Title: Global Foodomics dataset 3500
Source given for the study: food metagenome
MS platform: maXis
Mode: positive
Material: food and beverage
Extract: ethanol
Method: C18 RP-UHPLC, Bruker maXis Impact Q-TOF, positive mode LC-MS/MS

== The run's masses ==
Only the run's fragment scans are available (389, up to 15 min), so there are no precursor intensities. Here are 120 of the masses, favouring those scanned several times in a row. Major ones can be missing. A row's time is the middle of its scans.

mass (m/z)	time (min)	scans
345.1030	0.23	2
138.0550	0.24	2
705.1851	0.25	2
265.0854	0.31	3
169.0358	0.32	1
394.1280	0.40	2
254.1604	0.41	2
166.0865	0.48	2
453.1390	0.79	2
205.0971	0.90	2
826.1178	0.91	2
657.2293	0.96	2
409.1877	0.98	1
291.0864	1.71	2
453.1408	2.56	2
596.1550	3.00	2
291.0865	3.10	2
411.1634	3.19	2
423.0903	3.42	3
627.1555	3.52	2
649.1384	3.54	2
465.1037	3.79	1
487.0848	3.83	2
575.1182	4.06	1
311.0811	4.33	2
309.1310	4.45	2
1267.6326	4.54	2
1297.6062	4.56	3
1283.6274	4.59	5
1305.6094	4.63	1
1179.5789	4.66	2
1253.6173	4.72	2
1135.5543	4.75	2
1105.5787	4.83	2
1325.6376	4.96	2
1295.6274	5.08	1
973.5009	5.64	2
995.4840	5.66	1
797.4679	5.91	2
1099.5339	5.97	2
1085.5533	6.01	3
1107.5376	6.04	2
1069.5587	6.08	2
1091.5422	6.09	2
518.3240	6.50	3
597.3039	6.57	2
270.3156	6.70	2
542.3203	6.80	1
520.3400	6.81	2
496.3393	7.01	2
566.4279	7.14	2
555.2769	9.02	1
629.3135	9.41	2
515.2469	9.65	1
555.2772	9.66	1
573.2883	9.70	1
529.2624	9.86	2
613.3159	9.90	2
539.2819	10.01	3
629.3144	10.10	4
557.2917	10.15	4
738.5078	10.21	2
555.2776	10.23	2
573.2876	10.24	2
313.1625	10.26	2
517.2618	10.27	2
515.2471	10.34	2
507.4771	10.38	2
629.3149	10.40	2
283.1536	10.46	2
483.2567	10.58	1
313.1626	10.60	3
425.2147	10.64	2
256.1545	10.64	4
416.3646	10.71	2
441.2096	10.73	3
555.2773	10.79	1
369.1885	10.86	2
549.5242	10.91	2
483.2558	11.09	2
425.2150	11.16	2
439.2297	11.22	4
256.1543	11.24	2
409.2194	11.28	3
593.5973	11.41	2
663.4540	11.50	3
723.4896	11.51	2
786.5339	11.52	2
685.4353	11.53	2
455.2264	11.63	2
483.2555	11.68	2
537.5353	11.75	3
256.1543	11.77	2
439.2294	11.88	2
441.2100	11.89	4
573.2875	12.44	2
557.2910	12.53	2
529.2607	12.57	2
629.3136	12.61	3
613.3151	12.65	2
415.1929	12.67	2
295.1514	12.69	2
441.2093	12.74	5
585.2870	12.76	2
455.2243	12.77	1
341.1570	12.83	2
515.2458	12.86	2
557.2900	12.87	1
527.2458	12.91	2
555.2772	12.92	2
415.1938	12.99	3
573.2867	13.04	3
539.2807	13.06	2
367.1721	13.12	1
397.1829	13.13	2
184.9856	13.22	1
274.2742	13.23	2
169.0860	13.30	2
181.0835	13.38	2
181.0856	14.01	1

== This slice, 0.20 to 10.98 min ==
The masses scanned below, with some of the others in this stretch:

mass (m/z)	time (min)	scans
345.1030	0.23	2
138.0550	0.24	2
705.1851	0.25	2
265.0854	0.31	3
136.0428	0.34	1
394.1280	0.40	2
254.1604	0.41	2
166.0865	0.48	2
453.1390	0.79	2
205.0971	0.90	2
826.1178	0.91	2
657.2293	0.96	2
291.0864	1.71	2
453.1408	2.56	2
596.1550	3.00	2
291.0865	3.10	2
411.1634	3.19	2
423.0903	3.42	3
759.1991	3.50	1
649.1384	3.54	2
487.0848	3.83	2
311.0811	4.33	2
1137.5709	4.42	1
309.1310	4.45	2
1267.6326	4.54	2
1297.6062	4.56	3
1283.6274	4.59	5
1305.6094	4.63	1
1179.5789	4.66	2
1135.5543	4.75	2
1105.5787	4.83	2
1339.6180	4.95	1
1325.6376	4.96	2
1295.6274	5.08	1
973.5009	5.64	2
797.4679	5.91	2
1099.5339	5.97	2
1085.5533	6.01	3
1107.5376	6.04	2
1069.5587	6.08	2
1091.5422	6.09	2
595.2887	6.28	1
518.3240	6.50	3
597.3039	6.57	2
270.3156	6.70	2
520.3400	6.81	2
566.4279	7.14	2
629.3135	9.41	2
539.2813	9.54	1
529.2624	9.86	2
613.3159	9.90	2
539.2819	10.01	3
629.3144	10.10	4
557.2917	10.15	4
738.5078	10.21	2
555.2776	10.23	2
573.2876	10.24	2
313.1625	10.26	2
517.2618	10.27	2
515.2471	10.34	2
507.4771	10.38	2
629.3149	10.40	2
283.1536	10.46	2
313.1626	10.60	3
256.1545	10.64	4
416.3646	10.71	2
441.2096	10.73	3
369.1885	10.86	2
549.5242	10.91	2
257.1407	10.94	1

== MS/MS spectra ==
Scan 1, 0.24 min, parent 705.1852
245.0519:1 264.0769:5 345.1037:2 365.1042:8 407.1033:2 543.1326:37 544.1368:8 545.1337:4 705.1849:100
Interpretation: Ion formula probably C27H38NaO20+. Estimated probability 0.59.
Fragment ions: 264.0769 C15H13NaO3+• | 345.1037 C11H21O12+ | 407.1033 C12H23O15+ | 543.1326 C21H28NaO15+ | 545.1337 C17H30NaO18+ | 705.1849 precursor

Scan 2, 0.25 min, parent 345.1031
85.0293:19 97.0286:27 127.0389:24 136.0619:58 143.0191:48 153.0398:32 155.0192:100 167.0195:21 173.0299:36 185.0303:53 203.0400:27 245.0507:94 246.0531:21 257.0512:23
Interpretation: Low-mass fragments fit 136.0619 C5H6N5+, 127.0389 C6H7O3+, 97.0286 C5H5O2+.

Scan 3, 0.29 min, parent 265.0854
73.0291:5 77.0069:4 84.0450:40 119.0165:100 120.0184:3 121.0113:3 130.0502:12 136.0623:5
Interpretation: Likely Glutamyl-S-methylcysteine, CSCC(NC(=O)CCC(N)C(=O)O)C(=O)O (C9H16N2O5S, [M+H]+). Estimated probability 0.71. Class: Carboxylic acids and derivatives.
Chance of each structure for C9H16N2O5S [M+H]+: Glutamyl-S-methylcysteine, CSCC(NC(=O)CCC(N)C(=O)O)C(=O)O, p=0.71 | other, p=0.29
Fragment ions: 73.0291 C3H5O2+ | 84.0450 C4H6NO+ | 119.0165 C4H7O2S+ | 130.0502 C5H8NO3+

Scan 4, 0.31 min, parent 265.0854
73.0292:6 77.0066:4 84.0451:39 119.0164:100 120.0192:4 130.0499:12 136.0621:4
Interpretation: Likely Glutamyl-S-methylcysteine, CSCC(NC(=O)CCC(N)C(=O)O)C(=O)O (C9H16N2O5S, [M+H]+). Estimated probability 0.71. Class: Carboxylic acids and derivatives.
Chance of each structure for C9H16N2O5S [M+H]+: Glutamyl-S-methylcysteine, CSCC(NC(=O)CCC(N)C(=O)O)C(=O)O, p=0.71 | other, p=0.29
Fragment ions: 73.0292 C3H5O2+ | 77.0066 C2H5OS+ | 84.0451 C4H6NO+ | 119.0164 C4H7O2S+ | 130.0499 C5H8NO3+

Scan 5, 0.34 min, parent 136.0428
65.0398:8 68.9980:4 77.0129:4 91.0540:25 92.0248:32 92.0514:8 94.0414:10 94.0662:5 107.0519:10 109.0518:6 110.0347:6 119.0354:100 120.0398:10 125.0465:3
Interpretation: Unknown.

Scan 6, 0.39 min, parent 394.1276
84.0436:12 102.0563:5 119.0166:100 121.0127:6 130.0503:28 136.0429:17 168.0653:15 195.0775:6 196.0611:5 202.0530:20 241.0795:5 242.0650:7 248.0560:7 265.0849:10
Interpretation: Likely CSCC(NC(=O)CCC(NC(=O)CCC(N)C(=O)O)C(=O)O)C(=O)O (C14H23N3O8S, [M+H]+). Estimated probability 0.76. Class: Carboxylic acids and derivatives.
Chance of each structure for C14H23N3O8S [M+H]+: CSCC(NC(=O)CCC(NC(=O)CCC(N)C(=O)O)C(=O)O)C(=O)O, p=0.76 | other, p=0.24
Fragment ions: 84.0436 C4H6NO+ | 119.0166 C4H7O2S+ | 121.0127 C3H5O5+ | 130.0503 C5H8NO3+ | 136.0429 C4H10NO2S+ | 168.0653 C8H10NO3+ | 195.0775 C9H11N2O3+ | 196.0611 C9H10NO4+

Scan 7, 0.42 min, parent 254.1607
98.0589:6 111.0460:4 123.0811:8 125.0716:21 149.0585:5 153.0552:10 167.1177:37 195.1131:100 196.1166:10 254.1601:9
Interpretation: Tentatively Verpacamide A, NC(N)=NCCCC1NC(=O)C2CCCN2C1=O or a related isomer (C11H19N5O2, [M+H]+). Estimated probability 0.66. Class: Carboxylic acids and derivatives.
Fragment ions: 125.0716 C6H9N2O+ | 167.1177 C9H15N2O+ loss of C2H5N3O | 254.1601 precursor

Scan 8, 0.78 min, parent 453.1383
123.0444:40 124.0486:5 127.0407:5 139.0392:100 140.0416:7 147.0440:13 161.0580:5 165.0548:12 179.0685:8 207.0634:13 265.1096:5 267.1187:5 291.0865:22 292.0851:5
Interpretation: Tentatively Catechin 7-O-glucopyranoside, OCC1OC(Oc2cc(O)c3c(c2)OC(c2ccc(O)c(O)c2)C(O)C3)C(O)C(O)C1O or a related isomer (C21H24O11, [M+H]+). Estimated probability 0.52. Class: Flavonoids.
Chance of each structure for C21H24O11 [M+H]+: Catechin 7-O-glucopyranoside, OCC1OC(Oc2cc(O)c3c(c2)OC(c2ccc(O)c(O)c2)C(O)C3)C(O)C(O)C1O, p=0.31 | Catechin-5-O-glucoside, OCC1OC(Oc2cc(O)cc3c2CC(O)C(c2ccc(O)c(O)c2)O3)C(O)C(O)C1O, p=0.17 | Catechin 4'-O-glucopyranoside, OCC1OC(Oc2ccc(C3Oc4cc(O)cc(O)c4CC3O)cc2O)C(O)C(O)C1O, p=0.07 | Catechin 3'-glucoside, OCC1OC(Oc2cc(C3Oc4cc(O)cc(O)c4CC3O)ccc2O)C(O)C(O)C1O, p=0.05 | other, p=0.40
Fragment ions: 139.0392 C7H7O3+ | 147.0440 C9H7O2+ | 165.0548 C9H9O3+ | 291.0865 C15H15O6+

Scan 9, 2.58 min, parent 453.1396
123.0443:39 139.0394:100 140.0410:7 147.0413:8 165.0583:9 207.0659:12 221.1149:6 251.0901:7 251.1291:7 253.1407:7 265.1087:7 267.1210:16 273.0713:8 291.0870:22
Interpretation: Tentatively Catechin 7-O-glucopyranoside, OCC1OC(Oc2cc(O)c3c(c2)OC(c2ccc(O)c(O)c2)C(O)C3)C(O)C(O)C1O or a related isomer (C21H24O11, [M+H]+). Estimated probability 0.52. Class: Flavonoids.
Chance of each structure for C21H24O11 [M+H]+: Catechin 7-O-glucopyranoside, OCC1OC(Oc2cc(O)c3c(c2)OC(c2ccc(O)c(O)c2)C(O)C3)C(O)C(O)C1O, p=0.40 | Catechin-5-O-glucoside, OCC1OC(Oc2cc(O)cc3c2CC(O)C(c2ccc(O)c(O)c2)O3)C(O)C(O)C1O, p=0.17 | Catechin 4'-O-glucopyranoside, OCC1OC(Oc2ccc(C3Oc4cc(O)cc(O)c4CC3O)cc2O)C(O)C(O)C1O, p=0.07 | Catechin 3'-glucoside, OCC1OC(Oc2cc(C3Oc4cc(O)cc(O)c4CC3O)ccc2O)C(O)C(O)C1O, p=0.05 | other, p=0.31
Fragment ions: 139.0394 C7H7O3+ | 207.0659 C11H11O4+ | 251.1291 C14H19O4+ | 265.1087 C14H17O5+ | 291.0870 C15H15O6+

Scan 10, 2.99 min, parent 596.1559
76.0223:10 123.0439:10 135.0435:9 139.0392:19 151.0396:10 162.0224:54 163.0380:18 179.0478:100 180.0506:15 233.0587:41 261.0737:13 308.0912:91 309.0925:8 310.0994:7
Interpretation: Ion C25H30N3O12S+, likely [M+H]+ of C25H29N3O12S; structure open. This scan alone may not settle the call. Estimated probability 0.83.
Chance of each structure for C25H29N3O12S [M+H]+: NC(CCC(=O)NC(CSc1cc(C2Oc3cc(O)cc(O)c3CC2O)cc(O)c1O)C(=O)NCC(=O)O)C(=O)O (in silico), p=0.07 | NC(CCC(=O)NC(CSc1c(C2Oc3cc(O)cc(O)c3CC2O)ccc(O)c1O)C(=O)NCC(=O)O)C(=O)O (in silico), p=0.06 | other, p=0.87
Fragment ions: 76.0223 C2H6NS+ | 139.0392 C7H7O3+ | 151.0396 C8H7O3+ | 162.0224 C5H8NO3S+ | 163.0380 C7H5N3O2+• | 261.0737 C18H13S+ | 308.0912 C10H18N3O6S+

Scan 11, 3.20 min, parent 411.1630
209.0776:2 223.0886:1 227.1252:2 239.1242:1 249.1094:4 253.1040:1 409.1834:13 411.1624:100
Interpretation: Ion formula probably C18H28NaO9+. This scan alone may not settle the call.

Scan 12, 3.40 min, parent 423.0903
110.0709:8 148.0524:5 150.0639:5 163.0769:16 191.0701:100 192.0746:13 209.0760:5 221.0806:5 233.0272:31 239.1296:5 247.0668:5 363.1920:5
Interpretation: Ion C17H20NaO11+, likely [M+Na]+ of C17H20O11; structure open. This scan alone may not settle the call. Estimated probability 0.90.
Chance of each structure for C17H20O11 [M+Na]+: COc1cc(C=CC(=O)OC(C(=O)O)C(O)C(OC)C(O)C(=O)O)ccc1O, p=0.12 | other, p=0.88
Fragment ions: 191.0701 C11H11O3+ | 221.0806 C12H13O4+ | 233.0272 C6H10NaO8+ | 247.0668 C6H15O10+

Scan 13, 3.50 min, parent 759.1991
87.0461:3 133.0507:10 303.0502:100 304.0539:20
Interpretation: Ion C32H39O21+, likely [M+H]+ of C32H38O21; structure open. Estimated probability 0.98. Class: Flavonoids.
Chance of each structure for C32H38O21 [M+H]+: O=c1c(OC2OC(CO)C(O)C(O)C2OC2OCC(O)C(OC3OC(CO)C(O)C(O)C3O)C2O)c(-c2ccc(O)c(O)c2)oc2cc(O)cc(O)c12, p=0.07 | O=c1c(OC2OC(CO)C(O)C(O)C2OC2OCC(O)C(O)C2O)c(-c2ccc(O)c(O)c2)oc2cc(OC3OC(CO)C(O)C(O)C3O)cc(O)c12, p=0.04 | other, p=0.89
Fragment ions: 133.0507 C5H9O4+ | 303.0502 C15H11O7+

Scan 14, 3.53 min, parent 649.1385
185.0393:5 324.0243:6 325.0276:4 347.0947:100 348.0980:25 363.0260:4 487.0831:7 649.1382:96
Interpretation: Ion C27H30NaO17+, likely [M+Na]+ of C27H30O17; structure open. Estimated probability 0.97. Class: Flavonoids.
Chance of each structure for C27H30O17 [M+Na]+: Quercetin 3-gentiobioside, O=c1c(OC2OC(COC3OC(CO)C(O)C(O)C3O)C(O)C(O)C2O)c(-c2ccc(O)c(O)c2)oc2cc(O)cc(O)c12, p=0.10 | Quercetin 3-O-sophoroside, O=c1c(OC2OC(CO)C(O)C(O)C2OC2OC(CO)C(O)C(O)C2O)c(-c2ccc(O)c(O)c2)oc2cc(O)cc(O)c12, p=0.03 | other, p=0.87
Fragment ions: 347.0947 C12H20NaO10+ | 649.1382 precursor

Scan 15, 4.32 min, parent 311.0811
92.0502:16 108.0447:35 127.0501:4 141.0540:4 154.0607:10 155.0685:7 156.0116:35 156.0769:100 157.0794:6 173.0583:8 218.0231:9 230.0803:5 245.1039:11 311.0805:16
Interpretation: Likely Sulfadimethoxine, COc1cc(NS(=O)(=O)c2ccc(N)cc2)nc(OC)n1 (C12H14N4O4S, [M+H]+). Estimated probability 0.79. Class: Benzene and substituted derivatives.
Chance of each structure for C12H14N4O4S [M+H]+: Sulfadimethoxine, COc1cc(NS(=O)(=O)c2ccc(N)cc2)nc(OC)n1, p=0.79 | sulphamoprine, COc1cc(OC)nc(NS(=O)(=O)c2ccc(N)cc2)n1, p=0.09 | Sulfadoxine, COc1ncnc(NS(=O)(=O)c2ccc(N)cc2)c1OC, p=0.05 | other, p=0.07
Fragment ions: 92.0502 C6H6N+ | 108.0447 C6H6NO+ | 154.0607 C6H8N3O2+ | 156.0116 C6H6NO2S+ | 156.0769 C6H10N3O2+ | 218.0231 C6H8N3O4S+ loss of C6H7N | 245.1039 C12H13N4O2+ loss of H2O2S | 311.0805 precursor

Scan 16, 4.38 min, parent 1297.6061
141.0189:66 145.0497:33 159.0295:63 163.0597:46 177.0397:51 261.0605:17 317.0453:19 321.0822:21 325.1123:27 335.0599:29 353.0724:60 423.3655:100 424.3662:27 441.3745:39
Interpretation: Composition C60H97O30+; not identified further. Estimated probability 0.99.
Fragment ions: 141.0189 C6H5O4+ | 145.0497 C6H9O4+ | 159.0295 C6H7O5+ | 163.0597 C6H11O5+ | 177.0397 C6H9O6+ | 261.0605 C10H13O8+ | 321.0822 C12H17O10+ | 353.0724 C12H17O12+ | 441.3745 C30H49O2+

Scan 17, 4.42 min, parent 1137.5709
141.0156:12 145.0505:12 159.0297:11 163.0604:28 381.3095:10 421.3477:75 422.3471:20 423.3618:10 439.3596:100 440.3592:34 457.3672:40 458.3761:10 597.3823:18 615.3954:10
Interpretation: Ion C54H89O25+, likely [M+H]+ of C54H88O25; structure open. Estimated probability 0.96. Class: Prenol lipids.
Fragment ions: 145.0505 C6H9O4+ | 159.0297 C6H7O5+ | 163.0604 C6H11O5+ | 421.3477 C30H45O+ | 423.3618 C30H47O+ | 439.3596 C30H47O2+ | 458.3761 C30H50O3+•

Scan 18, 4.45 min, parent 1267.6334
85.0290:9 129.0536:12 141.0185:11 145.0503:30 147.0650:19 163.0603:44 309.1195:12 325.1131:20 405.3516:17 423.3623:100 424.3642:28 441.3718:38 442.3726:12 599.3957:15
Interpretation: Tentatively CC1OC(OC2C(OC3C(OC4CCC5(C)C(CCC6(C)C5CC=C5C7CC(C)(C)CC(OC8OC(CO)C(O)C(O)C8OC8OC(CO)C(O)C(O)C8O)C7(C)CCC56C)C4(C)CO)OC(C(=O)O)C(O)C3O)OC(CO)C(O)C2O)C(O)C(O)C1O or a related isomer (C60H98O28, [M+H]+). Estimated probability 0.51. Class: Prenol lipids.
Fragment ions: 85.0290 C4H5O2+ | 141.0185 C6H5O4+ | 145.0503 C6H9O4+ | 147.0650 C6H11O4+ | 163.0603 C6H11O5+ | 309.1195 C12H21O9+ | 325.1131 C12H21O10+ | 405.3516 C30H45+ | 423.3623 C30H47O+

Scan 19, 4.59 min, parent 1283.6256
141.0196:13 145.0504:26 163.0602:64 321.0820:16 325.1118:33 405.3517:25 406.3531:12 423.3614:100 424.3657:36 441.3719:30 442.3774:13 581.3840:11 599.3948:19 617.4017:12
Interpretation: Composition C60H99O29+; not identified further.

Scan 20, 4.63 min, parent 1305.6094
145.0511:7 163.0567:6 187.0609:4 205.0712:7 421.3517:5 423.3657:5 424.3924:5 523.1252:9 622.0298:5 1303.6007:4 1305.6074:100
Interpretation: Ion formula probably C60H98NaO29+.

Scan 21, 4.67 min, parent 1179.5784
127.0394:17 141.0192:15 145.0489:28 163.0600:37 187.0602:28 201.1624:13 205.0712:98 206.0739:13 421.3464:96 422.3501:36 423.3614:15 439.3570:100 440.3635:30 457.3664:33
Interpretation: Ion C56H91O26+, likely [M+H]+ of C56H90O26; structure open. Estimated probability 0.94.
Fragment ions: 127.0394 C6H7O3+ | 141.0192 C6H5O4+ | 163.0600 C6H11O5+ | 187.0602 C8H11O5+ | 205.0712 C8H13O6+ | 421.3464 C30H45O+ | 439.3570 C30H47O2+

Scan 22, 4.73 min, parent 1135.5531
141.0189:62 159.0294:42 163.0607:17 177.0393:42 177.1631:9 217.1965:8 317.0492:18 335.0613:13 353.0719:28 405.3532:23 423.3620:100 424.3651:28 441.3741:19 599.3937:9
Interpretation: Ion C54H87O25+, likely [M+H]+ of C54H86O25; structure open. Estimated probability 0.98. Class: Prenol lipids.
Fragment ions: 141.0189 C6H5O4+ | 159.0294 C6H7O5+ | 163.0607 C6H11O5+ | 177.0393 C6H9O6+ | 217.1965 C16H25+ | 335.0613 C12H15O11+ | 353.0719 C12H17O12+ | 405.3532 C30H45+ | 423.3620 C30H47O+ | 441.3741 C30H49O2+

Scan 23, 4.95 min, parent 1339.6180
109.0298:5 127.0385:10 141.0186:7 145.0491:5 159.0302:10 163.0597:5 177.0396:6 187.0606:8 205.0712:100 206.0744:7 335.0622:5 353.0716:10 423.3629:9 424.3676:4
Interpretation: Ion formula probably C62H99O31+. Estimated probability 0.58.
Chance of each structure for C62H98O31 [M+H]+: CCC(=O)C1CC(C)C2(CC(=O)C3(C)C4=C(CCC32C)C2(C)CCC(OC3OC(COC5OCC(O)C(O)C5OC5OC(CO)C(O)C(OC6OCC(O)C(O)C6OC6OCC(O)C(O)C6O)C5OC5OC(C)C(O)C(O)C5O)C(O)C(O)C3O)C(C)(CO)C2CC4)O1, p=0.20 | CCC(=O)C1CC(C)C2(CC(=O)C3(C)C4=C(CCC32C)C2(C)CCC(OC3OC(COC5OCC(O)C(O)C5OC5OC(CO)C(O)C(OC6OCC(O)C(O)C6OC6OC(CO)C(O)C6O)C5OC5OC(C)C(O)C(O)C5O)C(O)C(O)C3O)C(C)(CO)C2CC4)O1, p=0.08 | CCC(=O)C1CC(C)C2(CC3(C)CCC4=C(CCC5C4(C)CCC(OC4OC(COC6OCC(O)C(O)C6OC6OC(CO)C(O)C(OC7OCC(O)C(O)C7OC7OCC(O)C(O)C7O)C6OC6OC(C)C(O)C(O)C6O)C(O)C(O)C4O)C5(C)CO)C3(C)C2=O)O1, p=0.03 | other, p=0.69
Fragment ions: 127.0385 C6H7O3+ | 141.0186 C6H5O4+ | 145.0491 C6H9O4+ | 163.0597 C6H11O5+ | 177.0396 C6H9O6+ | 187.0606 C8H11O5+ | 205.0712 C8H13O6+ | 335.0622 C12H15O11+ | 353.0716 C12H17O12+ | 423.3629 C30H47O+

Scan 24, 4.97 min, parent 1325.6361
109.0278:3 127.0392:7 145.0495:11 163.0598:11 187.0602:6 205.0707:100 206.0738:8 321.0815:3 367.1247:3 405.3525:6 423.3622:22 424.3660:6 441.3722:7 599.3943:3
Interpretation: Composition C62H101O30+; not identified further. Estimated probability 0.97.
Fragment ions: 127.0392 C6H7O3+ | 145.0495 C6H9O4+ | 163.0598 C6H11O5+ | 187.0602 C8H11O5+ | 205.0707 C8H13O6+ | 405.3525 C30H45+ | 423.3622 C30H47O+

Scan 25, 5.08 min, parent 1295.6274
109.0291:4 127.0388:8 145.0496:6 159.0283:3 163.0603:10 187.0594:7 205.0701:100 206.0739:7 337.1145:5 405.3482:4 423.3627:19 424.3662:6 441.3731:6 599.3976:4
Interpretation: Composition C61H99O29+; not identified further.

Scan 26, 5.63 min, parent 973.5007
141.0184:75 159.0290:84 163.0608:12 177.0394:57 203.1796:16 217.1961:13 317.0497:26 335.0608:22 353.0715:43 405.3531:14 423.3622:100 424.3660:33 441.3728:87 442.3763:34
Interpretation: Ion C48H77O20+, likely [M+H]+ of C48H76O20; structure open. Estimated probability 0.99.
Fragment ions: 141.0184 C6H5O4+ | 159.0290 C6H7O5+ | 163.0608 C6H11O5+ | 177.0394 C6H9O6+ | 203.1796 C15H23+ | 217.1961 C16H25+ | 335.0608 C12H15O11+ | 353.0715 C12H17O12+ | 405.3531 C30H45+ | 423.3622 C30H47O+ | 441.3728 C30H49O2+

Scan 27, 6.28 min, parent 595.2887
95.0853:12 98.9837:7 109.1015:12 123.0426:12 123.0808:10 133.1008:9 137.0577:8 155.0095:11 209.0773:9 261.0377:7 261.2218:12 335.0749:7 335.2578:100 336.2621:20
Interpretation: Ion C27H48O12P+, likely [M+H]+ of C27H47O12P; structure open. Estimated probability 0.92. Class: Glycerophospholipids.
Fragment ions: 95.0853 C7H11+ | 98.9837 H4O4P+ | 109.1015 C8H13+ | 133.1008 C10H13+ | 261.0377 C6H14O9P+ | 261.2218 C18H29O+ | 335.0749 C9H20O11P+ | 335.2578 C21H35O3+

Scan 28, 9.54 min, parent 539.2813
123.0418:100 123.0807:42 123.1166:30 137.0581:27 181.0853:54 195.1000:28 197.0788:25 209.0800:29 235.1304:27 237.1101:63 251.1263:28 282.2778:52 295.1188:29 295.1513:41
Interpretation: Low-mass fragments fit 123.1166 C9H15+.

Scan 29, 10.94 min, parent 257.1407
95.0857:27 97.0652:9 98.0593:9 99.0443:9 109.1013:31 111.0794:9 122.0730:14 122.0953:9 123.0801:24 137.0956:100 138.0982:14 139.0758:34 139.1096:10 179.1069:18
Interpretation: Low-mass fragments fit 139.0758 C8H11O2+, 109.1013 C8H13+, 97.0652 C6H9O+, 95.0857 C7H11+.

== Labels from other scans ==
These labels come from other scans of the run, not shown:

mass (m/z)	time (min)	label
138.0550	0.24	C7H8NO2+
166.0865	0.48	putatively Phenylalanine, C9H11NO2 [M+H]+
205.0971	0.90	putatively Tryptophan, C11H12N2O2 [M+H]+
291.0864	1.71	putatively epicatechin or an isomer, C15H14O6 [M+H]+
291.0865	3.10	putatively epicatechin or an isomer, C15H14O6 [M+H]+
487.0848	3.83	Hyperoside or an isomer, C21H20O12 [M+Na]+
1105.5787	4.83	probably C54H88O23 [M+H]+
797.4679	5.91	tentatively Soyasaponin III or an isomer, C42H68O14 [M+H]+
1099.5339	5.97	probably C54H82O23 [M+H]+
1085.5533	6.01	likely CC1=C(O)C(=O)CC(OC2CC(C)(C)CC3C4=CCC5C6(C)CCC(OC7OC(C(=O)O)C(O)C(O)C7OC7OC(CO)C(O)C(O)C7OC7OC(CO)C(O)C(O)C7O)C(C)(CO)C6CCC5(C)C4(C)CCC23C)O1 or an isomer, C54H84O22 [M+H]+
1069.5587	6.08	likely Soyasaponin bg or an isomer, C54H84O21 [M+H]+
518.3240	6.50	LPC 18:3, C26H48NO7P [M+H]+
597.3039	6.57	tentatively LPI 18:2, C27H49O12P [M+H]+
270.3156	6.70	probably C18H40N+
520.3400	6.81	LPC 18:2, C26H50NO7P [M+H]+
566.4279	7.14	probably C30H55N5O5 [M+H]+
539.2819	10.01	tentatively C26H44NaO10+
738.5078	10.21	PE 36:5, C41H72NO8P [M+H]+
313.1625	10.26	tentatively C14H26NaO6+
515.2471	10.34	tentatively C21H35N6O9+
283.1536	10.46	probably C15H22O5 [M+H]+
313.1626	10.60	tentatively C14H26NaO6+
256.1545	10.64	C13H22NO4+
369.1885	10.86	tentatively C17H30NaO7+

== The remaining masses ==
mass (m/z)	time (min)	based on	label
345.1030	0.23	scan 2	not assigned
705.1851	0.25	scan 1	tentatively C27H38NaO20+
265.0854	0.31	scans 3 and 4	likely Glutamyl-S-methylcysteine, C9H16N2O5S [M+H]+
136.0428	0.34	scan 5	not assigned
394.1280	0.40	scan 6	likely CSCC(NC(=O)CCC(NC(=O)CCC(N)C(=O)O)C(=O)O)C(=O)O, C14H23N3O8S [M+H]+
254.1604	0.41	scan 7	tentatively Verpacamide A or an isomer, C11H19N5O2 [M+H]+
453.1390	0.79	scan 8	tentatively Catechin 7-O-glucopyranoside or an isomer, C21H24O11 [M+H]+
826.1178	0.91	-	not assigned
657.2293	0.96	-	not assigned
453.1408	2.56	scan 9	tentatively Catechin 7-O-glucopyranoside or an isomer, C21H24O11 [M+H]+
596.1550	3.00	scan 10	probably C25H29N3O12S [M+H]+
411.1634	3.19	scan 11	tentatively C18H28NaO9+
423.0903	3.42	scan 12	probably C17H20O11 [M+Na]+
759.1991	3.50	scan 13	probably C32H38O21 [M+H]+
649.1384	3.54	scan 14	probably C27H30O17 [M+Na]+
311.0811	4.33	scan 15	likely Sulfadimethoxine, C12H14N4O4S [M+H]+, often an added standard
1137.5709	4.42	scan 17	probably C54H88O25 [M+H]+
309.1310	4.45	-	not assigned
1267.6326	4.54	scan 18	tentatively CC1OC(OC2C(OC3C(OC4CCC5(C)C(CCC6(C)C5CC=C5C7CC(C)(C)CC(OC8OC(CO)C(O)C(O)C8OC8OC(CO)C(O)C(O)C8O)C7(C)CCC56C)C4(C)CO)OC(C(=O)O)C(O)C3O)OC(CO)C(O)C2O)C(O)C(O)C1O or an isomer, C60H98O28 [M+H]+
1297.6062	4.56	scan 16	C60H97O30+
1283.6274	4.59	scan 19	probably C60H99O29+
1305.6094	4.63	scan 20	tentatively C60H98NaO29+
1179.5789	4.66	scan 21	probably C56H90O26 [M+H]+
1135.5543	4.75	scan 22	probably C54H86O25 [M+H]+
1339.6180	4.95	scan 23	tentatively C62H99O31+
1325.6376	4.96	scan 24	C62H101O30+
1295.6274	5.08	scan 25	probably C61H99O29+
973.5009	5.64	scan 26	probably C48H76O20 [M+H]+
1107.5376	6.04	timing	probably [M+Na]+ of the molecule that gives 1085.5533 (C54H84O22)
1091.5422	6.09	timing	probably [M+Na]+ of the molecule that gives 1069.5587 (likely Soyasaponin bg or an isomer)
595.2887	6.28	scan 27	probably C27H47O12P [M+H]+
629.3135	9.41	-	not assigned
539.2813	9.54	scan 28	not assigned
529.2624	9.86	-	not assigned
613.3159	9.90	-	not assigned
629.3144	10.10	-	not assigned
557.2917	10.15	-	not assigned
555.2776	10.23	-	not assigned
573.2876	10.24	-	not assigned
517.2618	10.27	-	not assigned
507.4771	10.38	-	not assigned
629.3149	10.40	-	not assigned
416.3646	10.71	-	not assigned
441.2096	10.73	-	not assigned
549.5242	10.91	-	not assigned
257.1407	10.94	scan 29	not assigned

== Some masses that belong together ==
- At 6.01 min, 2 masses probably come from one molecule, likely CC1=C(O)C(=O)CC(OC2CC(C)(C)CC3C4=CCC5C6(C)CCC(OC7OC(C(=O)O)C(O)C(O)C7OC7OC(CO)C(O)C(O)C7OC7OC(CO)C(O)C(O)C7O)C(C)(CO)C6CCC5(C)C4(C)CCC23C)O1 or an isomer (C54H84O22): 1085.5533 [M+H]+ and 1107.5376 [M+Na]+.
- At 6.08 min, 2 masses probably come from one molecule, likely Soyasaponin bg or an isomer (C54H84O21): 1069.5587 [M+H]+ and 1091.5422 [M+Na]+.